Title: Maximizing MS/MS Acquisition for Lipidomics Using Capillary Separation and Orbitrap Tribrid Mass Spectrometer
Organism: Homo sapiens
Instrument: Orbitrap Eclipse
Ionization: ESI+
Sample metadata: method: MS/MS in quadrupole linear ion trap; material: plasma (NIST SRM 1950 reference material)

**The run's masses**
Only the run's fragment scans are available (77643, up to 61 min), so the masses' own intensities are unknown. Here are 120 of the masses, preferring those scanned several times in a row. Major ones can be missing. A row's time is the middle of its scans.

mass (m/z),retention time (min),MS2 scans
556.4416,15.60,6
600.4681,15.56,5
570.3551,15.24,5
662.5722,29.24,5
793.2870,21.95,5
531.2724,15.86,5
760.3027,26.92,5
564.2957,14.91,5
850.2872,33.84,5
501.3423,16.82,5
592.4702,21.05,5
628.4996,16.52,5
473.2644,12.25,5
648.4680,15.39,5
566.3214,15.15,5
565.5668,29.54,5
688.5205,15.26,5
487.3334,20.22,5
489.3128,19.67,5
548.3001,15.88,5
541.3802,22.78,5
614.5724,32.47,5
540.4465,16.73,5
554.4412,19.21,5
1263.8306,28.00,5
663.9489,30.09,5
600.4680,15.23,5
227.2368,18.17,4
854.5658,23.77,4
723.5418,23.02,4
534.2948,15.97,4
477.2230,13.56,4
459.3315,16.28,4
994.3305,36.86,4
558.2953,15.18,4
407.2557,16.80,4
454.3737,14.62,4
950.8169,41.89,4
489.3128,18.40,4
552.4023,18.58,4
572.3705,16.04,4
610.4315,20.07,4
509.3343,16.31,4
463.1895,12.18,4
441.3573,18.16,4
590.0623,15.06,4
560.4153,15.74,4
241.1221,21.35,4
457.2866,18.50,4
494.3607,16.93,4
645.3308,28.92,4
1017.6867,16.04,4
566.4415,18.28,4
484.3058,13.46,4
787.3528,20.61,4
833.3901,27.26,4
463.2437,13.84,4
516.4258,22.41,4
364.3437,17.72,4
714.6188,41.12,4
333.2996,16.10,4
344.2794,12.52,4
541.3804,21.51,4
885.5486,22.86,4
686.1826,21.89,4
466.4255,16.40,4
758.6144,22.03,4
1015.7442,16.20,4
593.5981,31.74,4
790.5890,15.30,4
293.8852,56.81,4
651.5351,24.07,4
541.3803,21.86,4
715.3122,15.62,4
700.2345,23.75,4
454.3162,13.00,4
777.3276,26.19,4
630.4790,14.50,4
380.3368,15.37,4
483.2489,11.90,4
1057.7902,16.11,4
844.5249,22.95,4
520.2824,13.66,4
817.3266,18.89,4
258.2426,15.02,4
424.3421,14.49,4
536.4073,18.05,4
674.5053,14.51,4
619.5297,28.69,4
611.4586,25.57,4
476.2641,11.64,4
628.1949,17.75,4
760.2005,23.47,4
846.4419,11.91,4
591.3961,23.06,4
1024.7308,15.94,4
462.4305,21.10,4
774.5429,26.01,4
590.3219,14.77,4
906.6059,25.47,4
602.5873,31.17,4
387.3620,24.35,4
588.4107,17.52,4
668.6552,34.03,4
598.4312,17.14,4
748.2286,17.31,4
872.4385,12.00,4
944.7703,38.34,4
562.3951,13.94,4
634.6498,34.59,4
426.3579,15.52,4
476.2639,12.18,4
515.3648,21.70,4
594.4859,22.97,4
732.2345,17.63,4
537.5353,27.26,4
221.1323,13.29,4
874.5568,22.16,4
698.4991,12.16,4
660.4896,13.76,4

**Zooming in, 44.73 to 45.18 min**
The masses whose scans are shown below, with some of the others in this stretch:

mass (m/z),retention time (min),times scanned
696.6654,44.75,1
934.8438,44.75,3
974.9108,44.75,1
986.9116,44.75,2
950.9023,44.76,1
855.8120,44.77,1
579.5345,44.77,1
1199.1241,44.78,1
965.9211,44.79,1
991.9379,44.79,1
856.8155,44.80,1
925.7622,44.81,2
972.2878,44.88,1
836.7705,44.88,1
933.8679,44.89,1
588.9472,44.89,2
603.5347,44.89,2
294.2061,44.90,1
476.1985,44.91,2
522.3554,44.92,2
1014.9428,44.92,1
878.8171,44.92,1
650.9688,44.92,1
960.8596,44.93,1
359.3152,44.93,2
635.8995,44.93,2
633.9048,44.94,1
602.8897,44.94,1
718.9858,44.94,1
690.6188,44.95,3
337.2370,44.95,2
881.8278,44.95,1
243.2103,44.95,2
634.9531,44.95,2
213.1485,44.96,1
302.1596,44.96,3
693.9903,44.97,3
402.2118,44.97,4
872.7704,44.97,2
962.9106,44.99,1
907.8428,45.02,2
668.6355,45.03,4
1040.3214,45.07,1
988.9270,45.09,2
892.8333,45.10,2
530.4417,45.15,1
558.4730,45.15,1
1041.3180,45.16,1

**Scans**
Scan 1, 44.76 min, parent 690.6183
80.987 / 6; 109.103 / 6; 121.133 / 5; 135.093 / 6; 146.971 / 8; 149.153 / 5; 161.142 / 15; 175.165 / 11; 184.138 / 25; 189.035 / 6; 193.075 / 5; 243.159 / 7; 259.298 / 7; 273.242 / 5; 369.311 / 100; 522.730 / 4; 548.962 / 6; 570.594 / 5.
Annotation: Tentative composition C47H80NO2+. This scan alone may not settle the call. Much of the strong signal is not assigned to this ion.

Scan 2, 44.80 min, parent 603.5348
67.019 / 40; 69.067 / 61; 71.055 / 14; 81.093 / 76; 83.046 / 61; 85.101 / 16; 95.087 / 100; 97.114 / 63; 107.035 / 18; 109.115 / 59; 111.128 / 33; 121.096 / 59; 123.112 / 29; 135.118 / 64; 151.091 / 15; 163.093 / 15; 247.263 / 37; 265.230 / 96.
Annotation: Tentative composition C39H71O4+. Much of the strong signal is not assigned to this ion.

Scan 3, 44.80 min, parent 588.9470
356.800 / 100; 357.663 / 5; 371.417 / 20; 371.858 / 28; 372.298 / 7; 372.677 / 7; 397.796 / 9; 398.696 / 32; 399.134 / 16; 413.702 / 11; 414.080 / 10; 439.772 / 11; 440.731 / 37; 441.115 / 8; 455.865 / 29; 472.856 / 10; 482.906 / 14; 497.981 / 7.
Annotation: Reads as inorganic or metal-containing ion. Estimated probability 0.65.

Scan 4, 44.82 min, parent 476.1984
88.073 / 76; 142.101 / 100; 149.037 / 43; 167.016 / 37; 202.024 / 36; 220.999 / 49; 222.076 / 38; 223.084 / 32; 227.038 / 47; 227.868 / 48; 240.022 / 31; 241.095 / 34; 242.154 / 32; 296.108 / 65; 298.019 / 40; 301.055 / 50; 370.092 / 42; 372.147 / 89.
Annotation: No confident formula. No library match.

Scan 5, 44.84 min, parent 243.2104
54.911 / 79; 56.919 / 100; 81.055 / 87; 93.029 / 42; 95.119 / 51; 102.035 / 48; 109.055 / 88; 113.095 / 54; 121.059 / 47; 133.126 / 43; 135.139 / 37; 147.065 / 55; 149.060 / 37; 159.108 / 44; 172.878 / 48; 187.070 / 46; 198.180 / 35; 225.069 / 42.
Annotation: No confident formula. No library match.

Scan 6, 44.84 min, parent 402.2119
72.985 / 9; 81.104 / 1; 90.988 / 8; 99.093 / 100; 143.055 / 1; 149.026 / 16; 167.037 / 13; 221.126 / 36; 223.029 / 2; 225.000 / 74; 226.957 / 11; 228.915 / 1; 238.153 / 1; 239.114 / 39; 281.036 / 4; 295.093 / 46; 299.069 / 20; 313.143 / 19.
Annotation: Reads as siloxane background ion. This scan alone may not settle the call. Estimated probability 0.93.

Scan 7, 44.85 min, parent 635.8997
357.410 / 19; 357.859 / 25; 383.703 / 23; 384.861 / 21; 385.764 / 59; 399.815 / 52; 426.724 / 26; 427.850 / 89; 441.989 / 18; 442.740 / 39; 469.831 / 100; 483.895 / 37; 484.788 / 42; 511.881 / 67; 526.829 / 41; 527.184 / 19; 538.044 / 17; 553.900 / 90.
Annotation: Reads as inorganic or metal-containing ion. Estimated probability 0.65.

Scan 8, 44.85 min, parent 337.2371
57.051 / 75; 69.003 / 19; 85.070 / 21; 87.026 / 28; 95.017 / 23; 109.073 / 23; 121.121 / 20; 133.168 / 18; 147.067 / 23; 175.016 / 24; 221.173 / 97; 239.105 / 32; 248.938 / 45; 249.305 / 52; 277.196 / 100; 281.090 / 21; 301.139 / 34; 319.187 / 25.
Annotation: Tentative composition C20H33O4+. Much of the strong signal is not assigned to this ion.

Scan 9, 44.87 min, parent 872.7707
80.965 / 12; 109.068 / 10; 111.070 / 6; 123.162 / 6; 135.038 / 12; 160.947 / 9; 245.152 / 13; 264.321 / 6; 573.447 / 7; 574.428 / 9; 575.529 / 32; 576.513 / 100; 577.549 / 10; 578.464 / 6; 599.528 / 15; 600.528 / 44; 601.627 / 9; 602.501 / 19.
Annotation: Tentative composition C55H102NO6+.

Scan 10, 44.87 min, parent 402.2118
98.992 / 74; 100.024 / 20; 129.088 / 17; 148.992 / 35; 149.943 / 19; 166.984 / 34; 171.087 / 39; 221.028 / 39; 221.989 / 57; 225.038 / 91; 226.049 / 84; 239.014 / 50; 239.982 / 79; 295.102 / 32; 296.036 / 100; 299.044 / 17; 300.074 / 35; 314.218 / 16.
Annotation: Reads as siloxane background ion. This scan alone may not settle the call. Estimated probability 0.93.

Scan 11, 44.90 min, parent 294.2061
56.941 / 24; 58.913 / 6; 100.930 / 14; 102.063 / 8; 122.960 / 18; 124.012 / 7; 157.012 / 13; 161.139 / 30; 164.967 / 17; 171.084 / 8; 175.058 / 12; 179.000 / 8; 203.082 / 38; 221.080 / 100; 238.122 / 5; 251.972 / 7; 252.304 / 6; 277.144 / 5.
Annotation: Tentative composition C17H28NO3+. Much of the strong signal is not assigned to this ion.

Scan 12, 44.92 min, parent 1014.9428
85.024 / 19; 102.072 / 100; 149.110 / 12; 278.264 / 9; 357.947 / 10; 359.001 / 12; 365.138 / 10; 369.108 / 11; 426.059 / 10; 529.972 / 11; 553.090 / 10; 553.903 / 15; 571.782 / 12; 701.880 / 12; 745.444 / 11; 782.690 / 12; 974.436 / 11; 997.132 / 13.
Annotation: Tentative composition C65H124NO6+. Much of the strong signal is not assigned to this ion.

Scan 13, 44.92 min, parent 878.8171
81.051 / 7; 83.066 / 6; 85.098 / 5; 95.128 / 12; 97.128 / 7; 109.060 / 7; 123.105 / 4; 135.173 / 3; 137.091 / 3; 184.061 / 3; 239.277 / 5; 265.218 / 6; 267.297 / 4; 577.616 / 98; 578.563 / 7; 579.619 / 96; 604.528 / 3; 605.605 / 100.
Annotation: Ion formula C55H108NO6+; adduct and structure open. This scan alone may not settle the call.

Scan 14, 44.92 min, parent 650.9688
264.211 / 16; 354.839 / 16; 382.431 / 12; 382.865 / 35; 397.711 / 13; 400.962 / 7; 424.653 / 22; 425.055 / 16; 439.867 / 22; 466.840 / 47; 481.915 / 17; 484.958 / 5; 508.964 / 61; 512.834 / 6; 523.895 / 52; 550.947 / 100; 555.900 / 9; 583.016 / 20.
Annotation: Reads as inorganic or metal-containing ion. Estimated probability 0.65.

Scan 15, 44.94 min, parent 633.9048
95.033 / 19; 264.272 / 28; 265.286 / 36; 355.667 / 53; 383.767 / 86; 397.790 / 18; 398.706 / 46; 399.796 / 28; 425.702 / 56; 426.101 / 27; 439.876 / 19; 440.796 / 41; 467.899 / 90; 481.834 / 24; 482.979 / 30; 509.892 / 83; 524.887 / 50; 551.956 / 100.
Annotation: Reads as inorganic or metal-containing ion. Estimated probability 0.65.

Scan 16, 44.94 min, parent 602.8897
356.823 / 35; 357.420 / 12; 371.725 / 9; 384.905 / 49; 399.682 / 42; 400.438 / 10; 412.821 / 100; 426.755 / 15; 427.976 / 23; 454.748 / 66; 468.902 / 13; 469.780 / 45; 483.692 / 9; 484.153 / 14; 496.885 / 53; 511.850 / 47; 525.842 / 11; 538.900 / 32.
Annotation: Reads as inorganic or metal-containing ion. Estimated probability 0.65.

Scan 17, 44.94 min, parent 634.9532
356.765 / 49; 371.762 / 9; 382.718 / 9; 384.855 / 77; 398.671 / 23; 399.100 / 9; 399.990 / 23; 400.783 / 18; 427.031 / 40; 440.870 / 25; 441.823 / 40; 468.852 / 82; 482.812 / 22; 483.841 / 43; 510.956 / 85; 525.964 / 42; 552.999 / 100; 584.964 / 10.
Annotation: Reads as inorganic or metal-containing ion. Estimated probability 0.65.

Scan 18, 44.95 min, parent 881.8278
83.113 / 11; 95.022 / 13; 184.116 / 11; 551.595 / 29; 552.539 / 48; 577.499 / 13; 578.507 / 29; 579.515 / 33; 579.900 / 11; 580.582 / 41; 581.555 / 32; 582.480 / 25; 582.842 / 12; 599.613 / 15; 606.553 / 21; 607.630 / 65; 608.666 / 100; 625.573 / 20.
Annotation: Tentative composition C54H109N2O6+. This ion alone may not settle the call.

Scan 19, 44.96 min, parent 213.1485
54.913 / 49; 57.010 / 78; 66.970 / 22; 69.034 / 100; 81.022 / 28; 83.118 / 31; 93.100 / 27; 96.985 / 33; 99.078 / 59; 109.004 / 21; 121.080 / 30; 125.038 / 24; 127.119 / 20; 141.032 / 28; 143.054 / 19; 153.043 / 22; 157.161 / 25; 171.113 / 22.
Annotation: Tentative composition C12H21O3+. Much of the strong signal is not assigned to this ion.

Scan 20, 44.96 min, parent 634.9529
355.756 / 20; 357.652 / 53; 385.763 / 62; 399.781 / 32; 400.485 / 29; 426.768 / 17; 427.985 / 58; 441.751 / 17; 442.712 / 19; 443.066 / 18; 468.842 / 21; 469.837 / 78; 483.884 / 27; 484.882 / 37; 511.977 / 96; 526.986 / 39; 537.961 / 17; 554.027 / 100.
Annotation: Reads as inorganic or metal-containing ion. Estimated probability 0.65.

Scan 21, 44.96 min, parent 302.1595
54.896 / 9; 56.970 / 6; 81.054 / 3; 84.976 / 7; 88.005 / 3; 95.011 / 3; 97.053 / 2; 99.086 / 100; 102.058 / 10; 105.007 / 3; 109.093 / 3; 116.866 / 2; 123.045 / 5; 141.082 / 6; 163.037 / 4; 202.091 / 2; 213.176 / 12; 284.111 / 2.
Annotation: Tentative composition C14H24NO6+. This scan alone may not settle the call. Much of the strong signal is not assigned to this ion.

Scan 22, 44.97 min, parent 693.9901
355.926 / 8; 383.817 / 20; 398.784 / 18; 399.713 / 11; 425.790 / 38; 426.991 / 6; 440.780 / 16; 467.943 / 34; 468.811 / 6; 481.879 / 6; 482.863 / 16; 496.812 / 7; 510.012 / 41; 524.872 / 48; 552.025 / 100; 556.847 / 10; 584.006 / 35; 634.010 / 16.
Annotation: Reads as inorganic or metal-containing ion. Estimated probability 0.65.

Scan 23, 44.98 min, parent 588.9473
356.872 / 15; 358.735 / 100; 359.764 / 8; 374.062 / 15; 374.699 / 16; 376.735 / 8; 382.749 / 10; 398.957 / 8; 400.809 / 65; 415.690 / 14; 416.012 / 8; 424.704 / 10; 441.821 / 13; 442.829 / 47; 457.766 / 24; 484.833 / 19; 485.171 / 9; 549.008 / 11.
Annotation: Reads as inorganic or metal-containing ion. Estimated probability 0.65.

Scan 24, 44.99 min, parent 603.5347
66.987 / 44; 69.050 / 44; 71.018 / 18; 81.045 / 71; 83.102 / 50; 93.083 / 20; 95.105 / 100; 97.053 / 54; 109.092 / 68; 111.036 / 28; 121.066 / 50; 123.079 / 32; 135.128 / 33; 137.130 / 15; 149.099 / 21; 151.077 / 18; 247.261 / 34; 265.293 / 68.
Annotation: Ion formula C39H71O4+; adduct and structure open. This scan alone may not settle the call.

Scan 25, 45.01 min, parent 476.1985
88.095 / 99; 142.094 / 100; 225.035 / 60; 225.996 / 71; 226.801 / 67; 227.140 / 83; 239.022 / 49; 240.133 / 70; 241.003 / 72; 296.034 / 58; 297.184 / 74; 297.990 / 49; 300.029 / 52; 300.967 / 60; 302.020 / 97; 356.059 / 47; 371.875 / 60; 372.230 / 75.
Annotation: No confident formula. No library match.

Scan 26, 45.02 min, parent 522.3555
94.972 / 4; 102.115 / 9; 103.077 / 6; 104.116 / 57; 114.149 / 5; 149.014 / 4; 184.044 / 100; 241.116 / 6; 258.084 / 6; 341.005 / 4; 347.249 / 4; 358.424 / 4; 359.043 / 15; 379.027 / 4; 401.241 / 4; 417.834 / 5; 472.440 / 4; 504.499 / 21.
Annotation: Tentative composition C26H53NO7P+.

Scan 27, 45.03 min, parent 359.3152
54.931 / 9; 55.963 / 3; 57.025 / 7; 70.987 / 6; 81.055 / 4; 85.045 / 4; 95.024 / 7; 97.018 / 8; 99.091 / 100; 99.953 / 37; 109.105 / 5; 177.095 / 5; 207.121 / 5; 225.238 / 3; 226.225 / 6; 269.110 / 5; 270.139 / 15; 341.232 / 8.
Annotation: No confident formula. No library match.

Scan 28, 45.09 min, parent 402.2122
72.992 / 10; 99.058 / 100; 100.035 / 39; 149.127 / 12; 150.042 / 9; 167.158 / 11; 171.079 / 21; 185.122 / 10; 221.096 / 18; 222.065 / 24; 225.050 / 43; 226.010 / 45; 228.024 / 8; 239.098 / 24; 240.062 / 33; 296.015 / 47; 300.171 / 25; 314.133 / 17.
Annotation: Reads as siloxane background ion. This scan alone may not settle the call. Estimated probability 0.93.

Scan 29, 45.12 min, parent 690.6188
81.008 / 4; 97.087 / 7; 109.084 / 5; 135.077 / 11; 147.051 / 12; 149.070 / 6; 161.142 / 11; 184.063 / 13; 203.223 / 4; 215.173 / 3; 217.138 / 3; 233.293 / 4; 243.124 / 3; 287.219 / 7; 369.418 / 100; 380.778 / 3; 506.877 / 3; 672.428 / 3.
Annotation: Tentative composition C47H80NO2+. This scan alone may not settle the call. Much of the strong signal is not assigned to this ion.

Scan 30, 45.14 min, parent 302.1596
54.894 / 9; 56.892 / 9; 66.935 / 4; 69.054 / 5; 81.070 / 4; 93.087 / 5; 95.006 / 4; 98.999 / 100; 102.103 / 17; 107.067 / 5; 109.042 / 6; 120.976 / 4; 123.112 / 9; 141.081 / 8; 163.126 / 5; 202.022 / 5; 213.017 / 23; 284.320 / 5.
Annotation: Ion formula C14H24NO6+; adduct and structure open. This scan alone may not settle the call. Much of the strong signal is not assigned to this ion.

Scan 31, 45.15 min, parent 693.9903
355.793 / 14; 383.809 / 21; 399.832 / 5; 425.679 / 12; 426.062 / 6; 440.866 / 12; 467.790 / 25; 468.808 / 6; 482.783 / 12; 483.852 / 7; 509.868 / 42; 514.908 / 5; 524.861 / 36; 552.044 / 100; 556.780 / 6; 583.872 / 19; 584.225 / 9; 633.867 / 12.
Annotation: Reads as inorganic or metal-containing ion. Estimated probability 0.65.

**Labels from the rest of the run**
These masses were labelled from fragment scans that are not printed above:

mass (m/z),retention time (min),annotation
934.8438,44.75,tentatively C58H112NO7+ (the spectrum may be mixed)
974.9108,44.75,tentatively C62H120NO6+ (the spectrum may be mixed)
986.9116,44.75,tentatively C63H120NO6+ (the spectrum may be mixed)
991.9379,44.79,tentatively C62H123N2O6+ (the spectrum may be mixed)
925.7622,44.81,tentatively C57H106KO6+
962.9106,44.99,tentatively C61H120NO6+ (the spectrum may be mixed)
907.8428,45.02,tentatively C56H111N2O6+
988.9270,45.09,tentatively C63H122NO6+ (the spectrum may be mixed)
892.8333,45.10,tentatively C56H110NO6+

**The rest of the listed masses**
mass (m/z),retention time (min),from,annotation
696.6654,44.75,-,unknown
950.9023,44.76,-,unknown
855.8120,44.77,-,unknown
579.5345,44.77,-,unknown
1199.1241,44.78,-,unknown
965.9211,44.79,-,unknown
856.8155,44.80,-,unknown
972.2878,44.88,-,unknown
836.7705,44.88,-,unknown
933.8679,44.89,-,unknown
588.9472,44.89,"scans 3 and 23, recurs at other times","probably an inorganic or metal-containing ion (perhaps background, or a peak's tail)"
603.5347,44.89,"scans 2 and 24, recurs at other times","tentatively C39H71O4+ (the spectrum may be mixed) (perhaps background, or a peak's tail)"
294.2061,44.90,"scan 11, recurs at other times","tentatively C17H28NO3+ (the spectrum may be mixed) (perhaps background, or a peak's tail)"
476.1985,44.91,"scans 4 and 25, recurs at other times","unknown (perhaps background, or a peak's tail)"
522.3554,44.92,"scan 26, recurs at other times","tentatively C26H53NO7P+ (perhaps background, or a peak's tail)"
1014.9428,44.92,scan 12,tentatively C65H124NO6+ (the spectrum may be mixed)
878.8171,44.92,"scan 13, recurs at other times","probably C55H108NO6+ (perhaps background, or a peak's tail)"
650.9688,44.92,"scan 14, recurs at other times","probably an inorganic or metal-containing ion (perhaps background, or a peak's tail)"
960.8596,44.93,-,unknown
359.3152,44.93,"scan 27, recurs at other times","unknown (perhaps background, or a peak's tail)"
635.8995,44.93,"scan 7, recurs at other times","probably an inorganic or metal-containing ion (perhaps background, or a peak's tail)"
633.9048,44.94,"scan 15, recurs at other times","probably an inorganic or metal-containing ion (perhaps background, or a peak's tail)"
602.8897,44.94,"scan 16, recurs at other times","probably an inorganic or metal-containing ion (perhaps background, or a peak's tail)"
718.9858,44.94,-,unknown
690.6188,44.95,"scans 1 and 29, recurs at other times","tentatively C47H80NO2+ (the spectrum may be mixed) (perhaps background, or a peak's tail)"
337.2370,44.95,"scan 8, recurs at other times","tentatively C20H33O4+ (the spectrum may be mixed) (perhaps background, or a peak's tail)"
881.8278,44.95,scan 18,tentatively C54H109N2O6+
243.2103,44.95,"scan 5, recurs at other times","unknown (perhaps background, or a peak's tail)"
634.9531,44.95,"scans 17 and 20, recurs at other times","probably an inorganic or metal-containing ion (perhaps background, or a peak's tail)"
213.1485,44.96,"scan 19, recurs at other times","tentatively C12H21O3+ (the spectrum may be mixed) (perhaps background, or a peak's tail)"
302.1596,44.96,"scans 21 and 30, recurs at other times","tentatively C14H24NO6+ (the spectrum may be mixed) (perhaps background, or a peak's tail)"
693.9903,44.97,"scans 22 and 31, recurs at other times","probably an inorganic or metal-containing ion (perhaps background, or a peak's tail)"
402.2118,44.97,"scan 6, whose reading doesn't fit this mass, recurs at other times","unknown (perhaps background, or a peak's tail)"
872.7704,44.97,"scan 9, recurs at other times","tentatively C55H102NO6+ (perhaps background, or a peak's tail)"
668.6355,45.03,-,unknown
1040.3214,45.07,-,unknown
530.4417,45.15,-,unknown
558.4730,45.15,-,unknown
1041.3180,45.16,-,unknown